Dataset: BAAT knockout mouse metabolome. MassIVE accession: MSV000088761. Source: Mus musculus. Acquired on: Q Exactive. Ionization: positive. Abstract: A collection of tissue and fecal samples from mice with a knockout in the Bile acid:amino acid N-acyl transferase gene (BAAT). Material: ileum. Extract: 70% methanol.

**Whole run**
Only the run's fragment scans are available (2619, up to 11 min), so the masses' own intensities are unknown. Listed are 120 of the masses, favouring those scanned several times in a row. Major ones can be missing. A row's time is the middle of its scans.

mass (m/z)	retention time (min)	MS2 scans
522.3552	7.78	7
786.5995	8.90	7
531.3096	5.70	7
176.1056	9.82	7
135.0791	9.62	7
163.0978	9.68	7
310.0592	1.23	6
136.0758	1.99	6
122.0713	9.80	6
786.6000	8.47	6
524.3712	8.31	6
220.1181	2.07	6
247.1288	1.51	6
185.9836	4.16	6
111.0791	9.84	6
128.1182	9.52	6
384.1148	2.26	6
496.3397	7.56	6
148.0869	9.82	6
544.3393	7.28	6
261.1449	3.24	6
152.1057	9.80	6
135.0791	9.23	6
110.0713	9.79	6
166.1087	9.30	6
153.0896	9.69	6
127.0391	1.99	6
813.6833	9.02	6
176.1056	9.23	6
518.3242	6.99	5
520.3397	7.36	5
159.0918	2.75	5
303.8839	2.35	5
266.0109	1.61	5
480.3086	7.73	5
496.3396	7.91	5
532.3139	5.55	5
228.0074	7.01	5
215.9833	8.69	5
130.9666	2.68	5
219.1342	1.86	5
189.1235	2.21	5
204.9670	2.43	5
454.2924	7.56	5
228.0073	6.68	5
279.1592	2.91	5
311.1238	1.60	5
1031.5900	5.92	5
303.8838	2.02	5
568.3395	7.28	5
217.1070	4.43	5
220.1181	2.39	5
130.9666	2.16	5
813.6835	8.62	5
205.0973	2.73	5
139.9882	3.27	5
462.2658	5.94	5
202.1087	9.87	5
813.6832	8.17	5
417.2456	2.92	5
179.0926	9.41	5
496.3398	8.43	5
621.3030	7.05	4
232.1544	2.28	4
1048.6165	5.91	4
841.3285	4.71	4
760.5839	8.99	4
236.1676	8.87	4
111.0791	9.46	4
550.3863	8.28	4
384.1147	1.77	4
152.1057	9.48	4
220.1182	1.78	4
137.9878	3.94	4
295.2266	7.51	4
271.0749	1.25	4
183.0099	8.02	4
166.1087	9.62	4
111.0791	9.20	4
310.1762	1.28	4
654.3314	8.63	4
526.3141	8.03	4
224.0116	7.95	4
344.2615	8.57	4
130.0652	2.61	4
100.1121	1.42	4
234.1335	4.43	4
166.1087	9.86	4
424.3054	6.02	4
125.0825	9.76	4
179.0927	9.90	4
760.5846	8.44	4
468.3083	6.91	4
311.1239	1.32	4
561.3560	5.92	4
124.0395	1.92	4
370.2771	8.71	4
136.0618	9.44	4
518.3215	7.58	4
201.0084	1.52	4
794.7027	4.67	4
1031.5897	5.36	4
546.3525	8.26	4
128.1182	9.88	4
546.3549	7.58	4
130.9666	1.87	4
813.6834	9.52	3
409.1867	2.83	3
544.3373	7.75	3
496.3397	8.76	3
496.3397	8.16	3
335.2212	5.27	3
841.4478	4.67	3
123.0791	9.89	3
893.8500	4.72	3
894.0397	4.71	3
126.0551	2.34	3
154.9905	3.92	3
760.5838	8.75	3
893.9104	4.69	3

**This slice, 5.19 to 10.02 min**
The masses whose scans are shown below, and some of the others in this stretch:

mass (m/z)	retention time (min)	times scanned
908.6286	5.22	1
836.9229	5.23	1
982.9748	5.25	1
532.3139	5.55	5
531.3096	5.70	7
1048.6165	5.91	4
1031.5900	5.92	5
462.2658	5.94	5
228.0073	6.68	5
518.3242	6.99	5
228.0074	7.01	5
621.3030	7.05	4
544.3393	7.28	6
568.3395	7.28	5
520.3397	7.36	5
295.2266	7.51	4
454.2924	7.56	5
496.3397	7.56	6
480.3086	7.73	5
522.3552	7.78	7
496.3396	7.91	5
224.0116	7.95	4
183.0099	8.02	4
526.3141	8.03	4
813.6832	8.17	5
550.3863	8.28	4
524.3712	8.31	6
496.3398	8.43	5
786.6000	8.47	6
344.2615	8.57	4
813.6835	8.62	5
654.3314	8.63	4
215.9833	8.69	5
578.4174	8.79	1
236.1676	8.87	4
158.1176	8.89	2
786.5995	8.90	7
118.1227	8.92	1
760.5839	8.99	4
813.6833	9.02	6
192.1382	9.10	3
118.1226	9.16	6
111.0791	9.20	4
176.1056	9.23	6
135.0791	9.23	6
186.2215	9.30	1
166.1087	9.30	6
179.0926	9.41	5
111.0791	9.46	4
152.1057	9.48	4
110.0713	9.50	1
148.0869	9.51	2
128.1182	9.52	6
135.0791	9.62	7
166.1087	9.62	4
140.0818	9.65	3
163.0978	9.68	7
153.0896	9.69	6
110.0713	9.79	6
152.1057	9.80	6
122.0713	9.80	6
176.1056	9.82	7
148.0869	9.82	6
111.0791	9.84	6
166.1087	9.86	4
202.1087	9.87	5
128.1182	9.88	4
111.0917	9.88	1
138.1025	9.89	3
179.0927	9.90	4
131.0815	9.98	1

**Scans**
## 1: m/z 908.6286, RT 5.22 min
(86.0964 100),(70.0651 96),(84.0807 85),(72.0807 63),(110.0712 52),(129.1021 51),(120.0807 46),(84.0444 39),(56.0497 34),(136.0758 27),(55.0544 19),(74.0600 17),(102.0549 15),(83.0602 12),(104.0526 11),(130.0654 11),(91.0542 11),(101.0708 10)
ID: By mass alone: 136.0758 C8H10NO+, 130.0654 C9H8N+, 129.1021 C6H13N2O+, 120.0807 C8H10N+, 110.0712 C5H8N3+, 102.0549 C4H8NO2+, 101.0708 C4H9N2O+, 91.0542 C7H7+, 86.0964 C5H12N+, 84.0807 C5H10N+, 84.0444 C4H6NO+, 83.0602 C4H7N2+, 74.0600 C3H8NO+, 72.0807 C4H10N+, 70.0651 C4H8N+, 56.0497 C3H6N+, 55.0544 C4H7+. Possible markers: 136.0758 (tyrosine immonium), 120.0807 (phenylalanine immonium), 110.0712 (histidine immonium). Formula: undetermined. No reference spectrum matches.

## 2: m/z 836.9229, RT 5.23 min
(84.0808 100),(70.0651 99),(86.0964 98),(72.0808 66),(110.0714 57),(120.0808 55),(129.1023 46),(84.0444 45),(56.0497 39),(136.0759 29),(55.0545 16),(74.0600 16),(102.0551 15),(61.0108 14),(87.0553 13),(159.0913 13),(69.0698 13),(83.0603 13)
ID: By mass alone: 159.0913 C10H11N2+, 136.0759 C8H10NO+, 129.1023 C6H13N2O+, 120.0808 C8H10N+, 110.0714 C5H8N3+, 102.0551 C4H8NO2+, 87.0553 C3H7N2O+, 86.0964 C5H12N+, 84.0808 C5H10N+, 84.0444 C4H6NO+, 83.0603 C4H7N2+, 74.0600 C3H8NO+, 72.0808 C4H10N+, 70.0651 C4H8N+, 69.0698 C5H9+, 56.0497 C3H6N+, 55.0545 C4H7+. Possible markers: 136.0759 (tyrosine immonium), 120.0808 (phenylalanine immonium), 110.0714 (histidine immonium). Formula: undetermined. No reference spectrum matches.

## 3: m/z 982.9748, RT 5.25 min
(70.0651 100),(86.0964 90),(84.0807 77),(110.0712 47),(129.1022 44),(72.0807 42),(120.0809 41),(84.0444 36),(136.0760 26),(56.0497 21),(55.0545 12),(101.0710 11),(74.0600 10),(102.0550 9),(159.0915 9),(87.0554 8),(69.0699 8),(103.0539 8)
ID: By mass alone: 159.0915 C10H11N2+, 136.0760 C8H10NO+, 129.1022 C6H13N2O+, 120.0809 C8H10N+, 110.0712 C5H8N3+, 103.0539 C8H7+, 102.0550 C4H8NO2+, 101.0710 C4H9N2O+, 87.0554 C3H7N2O+, 86.0964 C5H12N+, 84.0807 C5H10N+, 84.0444 C4H6NO+, 74.0600 C3H8NO+, 72.0807 C4H10N+, 70.0651 C4H8N+, 69.0699 C5H9+, 56.0497 C3H6N+, 55.0545 C4H7+. Possible markers: 136.0760 (tyrosine immonium), 120.0809 (phenylalanine immonium), 110.0712 (histidine immonium). Formula: undetermined. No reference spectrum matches.

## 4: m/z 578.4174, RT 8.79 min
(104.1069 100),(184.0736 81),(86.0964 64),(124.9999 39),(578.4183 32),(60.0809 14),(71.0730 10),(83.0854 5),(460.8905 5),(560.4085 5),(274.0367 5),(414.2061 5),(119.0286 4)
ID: Level 3: LPC 22:1 | C30H60NO7P | [M+H]+. The chain is known only by its carbons and double bonds.
Peak formulas, by exact mass:
  60.0809 = C3H10N+
  83.0854 = C6H11+
  86.0964 = C5H12N+
  104.1069 = C5H14NO+
  124.9999 = C2H6O4P+
  184.0736 = C5H15NO4P+
  560.4085 = C30H59NO6P+ loss of H2O
  578.4183 = precursor

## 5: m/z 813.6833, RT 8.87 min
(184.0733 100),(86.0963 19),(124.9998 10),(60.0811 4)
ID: Level 3: SM 42:2;O2 | C47H93N2O6P | [M+H]+.
Peak formulas, by exact mass:
  86.0963 = C5H12N+
  124.9998 = C2H6O4P+
  184.0733 = C5H15NO4P+

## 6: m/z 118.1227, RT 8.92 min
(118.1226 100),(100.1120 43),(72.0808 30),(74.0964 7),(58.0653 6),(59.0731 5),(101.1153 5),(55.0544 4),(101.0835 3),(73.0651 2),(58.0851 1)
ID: Likely formula C6H15NO ([M+H]+, ion C6H16NO+).
Peak formulas, by exact mass:
  55.0544 = C4H7+
  58.0653 = C3H8N+ loss of C3H8O
  72.0808 = C4H10N+ loss of C2H6O
  73.0651 = C4H9O+ loss of C2H7N
  74.0964 = C4H12N+ loss of C2H4O
  100.1120 = C6H14N+ loss of H2O
  118.1226 = precursor
Chance of each structure for C6H15NO [M+H]+:
  N,N-Diethylethanolamine, CCN(CC)CCO, p=0.38
  3-(ethylamino)butan-2-ol, CCNC(C)C(C)O, p=0.07
  not listed, p=0.55

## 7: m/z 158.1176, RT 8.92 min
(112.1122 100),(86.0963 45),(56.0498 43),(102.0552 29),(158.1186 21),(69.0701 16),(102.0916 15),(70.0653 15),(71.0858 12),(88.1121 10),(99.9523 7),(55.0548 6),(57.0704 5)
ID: Likely formula C8H15NO2 ([M+H]+, ion C8H16NO2+).
Peak formulas, by exact mass:
  55.0548 = C4H7+
  56.0498 = C3H6N+
  57.0704 = C4H9+
  69.0701 = C5H9+ loss of C3H7NO2
  70.0653 = C4H8N+ loss of C4H8O2
  71.0858 = C5H11+ loss of C3H5NO2
  86.0963 = C5H12N+ loss of C3H4O2
  88.1121 = C5H14N+ loss of C3H2O2
  102.0552 = C4H8NO2+ loss of C4H8
  102.0916 = C5H12NO+ loss of C3H4O
  112.1122 = C7H14N+ loss of CH2O2
  158.1186 = precursor
Chance of each structure for C8H15NO2 [M+H]+:
  2-(ethenylamino)-4-methylpentanoic acid, C=CNC(CC(C)C)C(=O)O, p=0.13
  2-methyl-4-(2-methylpropyl)-1,3-oxazolidin-5-one, CC(C)CC1NC(C)OC1=O, p=0.04
  not listed, p=0.83

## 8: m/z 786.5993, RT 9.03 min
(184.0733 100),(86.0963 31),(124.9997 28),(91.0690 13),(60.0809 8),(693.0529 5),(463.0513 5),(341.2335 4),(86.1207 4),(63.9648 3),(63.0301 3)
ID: Level 3: PC 36:2 | C44H84NO8P | [M+H]+.
Peak formulas, by exact mass:
  60.0809 = C3H10N+
  86.0963 = C5H12N+
  124.9997 = C2H6O4P+
  184.0733 = C5H15NO4P+
  341.2335 = C19H33O5+

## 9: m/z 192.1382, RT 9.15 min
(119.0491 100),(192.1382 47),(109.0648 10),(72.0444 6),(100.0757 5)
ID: Composition C12H18NO+; not identified further.
Peak formulas, by exact mass:
  72.0444 = C3H6NO+
  100.0757 = C5H10NO+ loss of C7H8
  109.0648 = C7H9O+ loss of C5H9N
  119.0491 = C8H7O+ loss of C4H11N
  192.1382 = precursor

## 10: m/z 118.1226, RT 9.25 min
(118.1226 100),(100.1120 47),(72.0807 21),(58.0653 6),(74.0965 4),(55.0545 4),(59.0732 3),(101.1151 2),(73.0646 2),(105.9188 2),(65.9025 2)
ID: Likely formula C6H15NO ([M+H]+, ion C6H16NO+).
Peak formulas, by exact mass:
  55.0545 = C4H7+
  58.0653 = C3H8N+ loss of C3H8O
  72.0807 = C4H10N+ loss of C2H6O
  73.0646 = C4H9O+ loss of C2H7N
  74.0965 = C4H12N+ loss of C2H4O
  100.1120 = C6H14N+ loss of H2O
  118.1226 = precursor
Chance of each structure for C6H15NO [M+H]+:
  N,N-Diethylethanolamine, CCN(CC)CCO, p=0.38
  3-(ethylamino)butan-2-ol, CCNC(C)C(C)O, p=0.07
  not listed, p=0.55

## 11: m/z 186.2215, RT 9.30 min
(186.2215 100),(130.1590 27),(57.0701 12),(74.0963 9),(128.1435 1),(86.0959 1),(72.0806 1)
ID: Tributylamine, C12H27N, [M+H]+, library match (level 2). SMILES CCCCN(CCCC)CCCC.
Peak formulas, by exact mass:
  57.0701 = C4H9+
  72.0806 = C4H10N+
  74.0963 = C4H12N+
  86.0959 = C5H12N+
  128.1435 = C8H18N+ loss of C4H10
  130.1590 = C8H20N+ loss of C4H8
  186.2215 = precursor

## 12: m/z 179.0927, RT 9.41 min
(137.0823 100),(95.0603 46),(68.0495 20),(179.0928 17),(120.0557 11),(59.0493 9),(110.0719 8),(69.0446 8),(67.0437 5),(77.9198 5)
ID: Likely formula C8H10N4O ([M+H]+, ion C8H11N4O+).
Peak formulas, by exact mass:
  59.0493 = C3H7O+
  68.0495 = C4H6N+
  69.0446 = C3H5N2+
  95.0603 = C5H7N2+ loss of C3H4N2O
  110.0719 = C5H8N3+ loss of C3H3NO
  120.0557 = C6H6N3+ loss of C2H5NO
  137.0823 = C6H9N4+ loss of C2H2O
  179.0928 = precursor

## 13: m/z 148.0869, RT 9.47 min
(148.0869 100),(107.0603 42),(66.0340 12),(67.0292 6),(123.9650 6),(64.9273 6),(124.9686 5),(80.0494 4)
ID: Composition C8H10N3+; not identified further.
Peak formulas, by exact mass:
  66.0340 = C4H4N+ loss of C4H6N2
  67.0292 = C3H3N2+ loss of C5H7N
  80.0494 = C5H6N+ loss of C3H4N2
  107.0603 = C6H7N2+ loss of C2H3N
  148.0869 = precursor

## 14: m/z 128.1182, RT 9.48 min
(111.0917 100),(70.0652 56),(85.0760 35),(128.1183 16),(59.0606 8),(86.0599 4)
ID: Composition C6H14N3+; not identified further.
Peak formulas, by exact mass:
  59.0606 = C2H7N2+ loss of C4H7N
  70.0652 = C4H8N+ loss of C2H6N2
  85.0760 = C4H9N2+ loss of C2H5N
  111.0917 = C6H11N2+ loss of NH3
  128.1183 = precursor
Chance of each structure for C6H13N3 [M+H]+:
  2-(2-methyl-4,5-dihydroimidazol-1-yl)ethanamine, CC1=NCCN1CCN, p=0.10
  not listed, p=0.90

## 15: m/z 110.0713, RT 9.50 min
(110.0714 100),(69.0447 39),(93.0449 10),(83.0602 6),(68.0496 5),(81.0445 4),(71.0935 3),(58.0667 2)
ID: Composition C5H8N3+; not identified further.
Peak formulas, by exact mass:
  68.0496 = C4H6N+ loss of CH2N2
  69.0447 = C3H5N2+ loss of C2H3N
  81.0445 = C4H5N2+ loss of CH3N
  83.0602 = C4H7N2+ loss of HCN
  93.0449 = C5H5N2+ loss of NH3
  110.0714 = precursor

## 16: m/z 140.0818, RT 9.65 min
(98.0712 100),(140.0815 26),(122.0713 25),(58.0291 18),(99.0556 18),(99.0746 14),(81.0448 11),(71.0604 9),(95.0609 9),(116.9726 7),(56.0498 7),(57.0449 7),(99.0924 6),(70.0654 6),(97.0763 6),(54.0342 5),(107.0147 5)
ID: Composition C6H10N3O+; not identified further.
Peak formulas, by exact mass:
  54.0342 = C3H4N+ loss of C3H6N2O
  56.0498 = C3H6N+ loss of C3H4N2O
  57.0449 = C2H5N2+ loss of C4H5NO
  58.0291 = C2H4NO+ loss of C4H6N2
  70.0654 = C4H8N+ loss of C2H2N2O
  71.0604 = C3H7N2+ loss of C3H3NO
  81.0448 = C4H5N2+ loss of C2H5NO
  95.0609 = C5H7N2+ loss of CH3NO
  97.0763 = C5H9N2+ loss of HNCO
  98.0712 = C4H8N3+ loss of C2H2O
  99.0556 = C4H7N2O+ loss of C2H3N
  122.0713 = C6H8N3+ loss of H2O
  140.0815 = precursor

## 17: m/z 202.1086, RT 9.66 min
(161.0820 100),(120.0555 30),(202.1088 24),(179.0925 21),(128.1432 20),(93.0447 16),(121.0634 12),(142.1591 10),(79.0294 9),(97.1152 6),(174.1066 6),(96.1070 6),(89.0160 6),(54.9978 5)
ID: Composition C10H12N5+; not identified further.
Peak formulas, by exact mass:
  79.0294 = C4H3N2+
  93.0447 = C5H5N2+
  120.0555 = C6H6N3+ loss of C4H6N2
  121.0634 = C6H7N3+•
  161.0820 = C8H9N4+ loss of C2H3N
  202.1088 = precursor

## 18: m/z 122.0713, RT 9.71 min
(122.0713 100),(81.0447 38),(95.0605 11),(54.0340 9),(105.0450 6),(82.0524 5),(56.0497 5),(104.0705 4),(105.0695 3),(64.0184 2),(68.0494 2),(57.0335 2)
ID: Composition C6H8N3+; not identified further.
Peak formulas, by exact mass:
  54.0340 = C3H4N+ loss of C3H4N2
  56.0497 = C3H6N+ loss of C3H2N2
  64.0184 = C4H2N+ loss of C2H6N2
  68.0494 = C4H6N+ loss of C2H2N2
  81.0447 = C4H5N2+ loss of C2H3N
  95.0605 = C5H7N2+ loss of HCN
  105.0450 = C6H5N2+ loss of NH3
  122.0713 = precursor

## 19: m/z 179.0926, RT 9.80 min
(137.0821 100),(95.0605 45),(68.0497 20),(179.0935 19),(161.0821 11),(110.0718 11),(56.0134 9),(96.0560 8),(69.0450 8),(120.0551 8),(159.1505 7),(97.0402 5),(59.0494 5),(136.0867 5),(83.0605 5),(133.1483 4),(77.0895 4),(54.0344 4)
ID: Composition C8H11N4O+; not identified further.
Peak formulas, by exact mass:
  56.0134 = C2H2NO+
  59.0494 = C3H7O+
  68.0497 = C4H6N+
  69.0450 = C3H5N2+
  83.0605 = C4H7N2+ loss of C4H4N2O
  95.0605 = C5H7N2+ loss of C3H4N2O
  96.0560 = C4H6N3+ loss of C4H5NO
  97.0402 = C4H5N2O+ loss of C4H6N2
  110.0718 = C5H8N3+ loss of C3H3NO
  120.0551 = C6H6N3+ loss of C2H5NO
  136.0867 = C7H10N3+ loss of HNCO
  137.0821 = C6H9N4+ loss of C2H2O
  161.0821 = C8H9N4+ loss of H2O
  179.0935 = precursor

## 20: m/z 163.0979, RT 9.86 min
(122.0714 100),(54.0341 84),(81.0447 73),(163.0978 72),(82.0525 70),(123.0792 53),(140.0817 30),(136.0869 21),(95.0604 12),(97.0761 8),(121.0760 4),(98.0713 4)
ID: Composition C8H11N4+; not identified further.
Peak formulas, by exact mass:
  54.0341 = C3H4N+
  81.0447 = C4H5N2+ loss of C4H6N2
  95.0604 = C5H7N2+ loss of C3H4N2
  97.0761 = C5H9N2+ loss of C3H2N2
  122.0714 = C6H8N3+ loss of C2H3N
  123.0792 = C6H9N3+•
  136.0869 = C7H10N3+ loss of HCN
  163.0978 = precursor

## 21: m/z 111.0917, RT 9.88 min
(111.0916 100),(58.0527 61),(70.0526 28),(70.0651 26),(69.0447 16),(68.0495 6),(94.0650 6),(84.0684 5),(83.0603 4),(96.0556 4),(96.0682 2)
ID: Composition C6H11N2+; not identified further.
Peak formulas, by exact mass:
  68.0495 = C4H6N+ loss of C2H5N
  69.0447 = C3H5N2+ loss of C3H6
  70.0651 = C4H8N+ loss of C2H3N
  83.0603 = C4H7N2+ loss of C2H4
  94.0650 = C6H8N+ loss of NH3
  111.0916 = precursor

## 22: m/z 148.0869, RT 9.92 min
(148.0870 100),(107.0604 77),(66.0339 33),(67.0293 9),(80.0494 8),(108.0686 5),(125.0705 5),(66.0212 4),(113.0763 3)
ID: Composition C8H10N3+; not identified further.
Peak formulas, by exact mass:
  66.0339 = C4H4N+ loss of C4H6N2
  67.0293 = C3H3N2+ loss of C5H7N
  80.0494 = C5H6N+ loss of C3H4N2
  107.0604 = C6H7N2+ loss of C2H3N
  148.0870 = precursor

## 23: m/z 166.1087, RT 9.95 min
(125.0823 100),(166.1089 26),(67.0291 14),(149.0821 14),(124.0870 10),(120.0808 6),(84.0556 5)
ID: Composition C7H12N5+; not identified further.
Peak formulas, by exact mass:
  67.0291 = C3H3N2+ loss of C4H9N3
  84.0556 = C3H6N3+ loss of C4H6N2
  124.0870 = C6H10N3+ loss of CH2N2
  125.0823 = C5H9N4+ loss of C2H3N
  149.0821 = C7H9N4+ loss of NH3
  166.1089 = precursor

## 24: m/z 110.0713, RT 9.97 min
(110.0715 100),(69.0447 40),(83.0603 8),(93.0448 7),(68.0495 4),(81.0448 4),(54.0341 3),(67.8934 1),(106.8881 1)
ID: Composition C5H8N3+; not identified further.
Peak formulas, by exact mass:
  54.0341 = C3H4N+ loss of C2H4N2
  68.0495 = C4H6N+ loss of CH2N2
  69.0447 = C3H5N2+ loss of C2H3N
  81.0448 = C4H5N2+ loss of CH3N
  83.0603 = C4H7N2+ loss of HCN
  93.0448 = C5H5N2+ loss of NH3
  110.0715 = precursor

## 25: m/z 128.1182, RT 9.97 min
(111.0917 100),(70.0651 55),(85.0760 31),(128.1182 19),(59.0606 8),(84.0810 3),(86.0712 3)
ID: Likely formula C6H13N3 ([M+H]+, ion C6H14N3+).
Peak formulas, by exact mass:
  59.0606 = C2H7N2+ loss of C4H7N
  70.0651 = C4H8N+ loss of C2H6N2
  85.0760 = C4H9N2+ loss of C2H5N
  111.0917 = C6H11N2+ loss of NH3
  128.1182 = precursor
Chance of each structure for C6H13N3 [M+H]+:
  2-(2-methyl-4,5-dihydroimidazol-1-yl)ethanamine, CC1=NCCN1CCN, p=0.23
  (2-methyl-1,4,5,6-tetrahydropyrimidin-6-yl)methanamine, CC1=NCCC(CN)N1, p=0.06
  2,6-dimethyl-1,4,5,6-tetrahydropyrimidin-4-amine, CC1=NC(N)CC(C)N1, p=0.04
  not listed, p=0.67

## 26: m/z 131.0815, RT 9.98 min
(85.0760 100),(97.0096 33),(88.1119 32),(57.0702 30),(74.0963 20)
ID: Likely formula C5H10N2O2 ([M+H]+, ion C5H11N2O2+).
Peak formulas, by exact mass:
  57.0702 = C4H9+ loss of CH2N2O2
  85.0760 = C4H9N2+ loss of CH2O2
Chance of each structure for C5H10N2O2 [M+H]+:
  O=C(O)C1CCCNN1, p=0.09
  piperazine-2-carboxylic acid, O=C(O)C1CNCCN1, p=0.08
  1-amino-l-proline, NN1CCCC1C(=O)O, p=0.03
  not listed, p=0.80

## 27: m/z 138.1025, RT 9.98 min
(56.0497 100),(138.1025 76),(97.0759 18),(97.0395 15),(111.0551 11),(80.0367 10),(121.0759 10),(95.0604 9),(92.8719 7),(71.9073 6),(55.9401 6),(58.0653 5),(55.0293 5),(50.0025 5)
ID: Composition C7H12N3+; not identified further.
Peak formulas, by exact mass:
  50.0025 = C3N+ loss of C4H12N2
  55.0293 = C2H3N2+ loss of C5H9N
  56.0497 = C3H6N+ loss of C4H6N2
  58.0653 = C3H8N+ loss of C4H4N2
  80.0367 = C4H4N2+•
  95.0604 = C5H7N2+ loss of C2H5N
  97.0759 = C5H9N2+ loss of C2H3N
  121.0759 = C7H9N2+ loss of NH3
  138.1025 = precursor

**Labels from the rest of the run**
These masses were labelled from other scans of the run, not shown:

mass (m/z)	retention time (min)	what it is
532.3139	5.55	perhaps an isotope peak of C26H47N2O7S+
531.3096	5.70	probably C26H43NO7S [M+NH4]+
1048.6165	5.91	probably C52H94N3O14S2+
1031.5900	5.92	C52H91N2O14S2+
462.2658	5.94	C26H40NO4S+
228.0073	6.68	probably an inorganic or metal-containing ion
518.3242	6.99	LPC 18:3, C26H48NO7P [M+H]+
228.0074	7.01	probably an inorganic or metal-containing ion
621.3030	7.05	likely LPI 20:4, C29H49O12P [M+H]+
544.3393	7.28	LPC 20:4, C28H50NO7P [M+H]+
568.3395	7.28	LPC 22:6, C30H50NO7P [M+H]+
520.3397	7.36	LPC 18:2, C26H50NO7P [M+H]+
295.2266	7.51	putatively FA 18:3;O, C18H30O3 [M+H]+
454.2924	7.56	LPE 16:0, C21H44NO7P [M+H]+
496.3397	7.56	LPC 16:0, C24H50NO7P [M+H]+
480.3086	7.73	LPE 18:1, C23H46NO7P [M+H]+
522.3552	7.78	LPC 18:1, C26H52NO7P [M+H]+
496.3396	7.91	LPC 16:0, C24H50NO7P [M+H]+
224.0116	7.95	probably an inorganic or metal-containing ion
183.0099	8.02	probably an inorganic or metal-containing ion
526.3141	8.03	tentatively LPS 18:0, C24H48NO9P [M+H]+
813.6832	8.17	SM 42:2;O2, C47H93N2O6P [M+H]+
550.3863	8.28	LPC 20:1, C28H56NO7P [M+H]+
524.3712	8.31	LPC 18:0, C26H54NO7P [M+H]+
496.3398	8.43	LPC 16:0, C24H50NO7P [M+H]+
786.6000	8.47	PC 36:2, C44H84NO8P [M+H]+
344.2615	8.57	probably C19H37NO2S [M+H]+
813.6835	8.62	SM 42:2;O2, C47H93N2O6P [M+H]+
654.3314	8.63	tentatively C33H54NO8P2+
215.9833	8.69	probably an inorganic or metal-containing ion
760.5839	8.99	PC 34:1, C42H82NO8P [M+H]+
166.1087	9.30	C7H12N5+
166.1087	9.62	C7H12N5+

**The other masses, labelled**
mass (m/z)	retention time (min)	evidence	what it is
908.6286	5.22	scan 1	unknown
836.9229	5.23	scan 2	unknown
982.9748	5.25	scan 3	unknown
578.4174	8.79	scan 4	LPC 22:1, C30H60NO7P [M+H]+
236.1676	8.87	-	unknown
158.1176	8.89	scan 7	probably C8H15NO2 [M+H]+
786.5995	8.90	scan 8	PC 36:2, C44H84NO8P [M+H]+
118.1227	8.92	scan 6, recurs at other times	probably C6H15NO [M+H]+ (perhaps background, or a peak's tail)
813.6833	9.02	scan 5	SM 42:2;O2, C47H93N2O6P [M+H]+
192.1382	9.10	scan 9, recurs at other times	C12H18NO+ (perhaps background, or a peak's tail)
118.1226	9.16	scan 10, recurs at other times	probably C6H15NO [M+H]+ (perhaps background, or a peak's tail)
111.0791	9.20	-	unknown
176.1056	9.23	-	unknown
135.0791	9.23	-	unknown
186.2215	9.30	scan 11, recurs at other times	putatively Tributylamine, C12H27N [M+H]+, usually a lab contaminant (perhaps background, or a peak's tail)
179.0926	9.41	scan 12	probably C8H10N4O [M+H]+
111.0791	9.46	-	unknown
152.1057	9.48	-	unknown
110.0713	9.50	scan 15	C5H8N3+
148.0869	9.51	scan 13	C8H10N3+
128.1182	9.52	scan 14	C6H14N3+
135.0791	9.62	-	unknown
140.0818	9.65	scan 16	C6H10N3O+
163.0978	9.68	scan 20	C8H11N4+
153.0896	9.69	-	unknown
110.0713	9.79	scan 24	C5H8N3+
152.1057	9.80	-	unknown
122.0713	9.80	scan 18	C6H8N3+
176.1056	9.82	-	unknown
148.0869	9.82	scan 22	C8H10N3+
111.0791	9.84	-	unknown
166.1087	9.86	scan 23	C7H12N5+
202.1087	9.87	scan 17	C10H12N5+
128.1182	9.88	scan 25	probably C6H13N3 [M+H]+
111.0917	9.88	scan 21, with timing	probably [M+H-NH3]+ of the molecule that gives 128.1182 (C6H13N3)
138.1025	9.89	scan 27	C7H12N3+
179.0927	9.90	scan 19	C8H11N4O+
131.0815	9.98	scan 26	probably C5H10N2O2 [M+H]+

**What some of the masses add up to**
- At 9.88 min, 2 masses probably come from one molecule, C6H13N3: 128.1182 [M+H]+ and 111.0917 [M+H-NH3]+.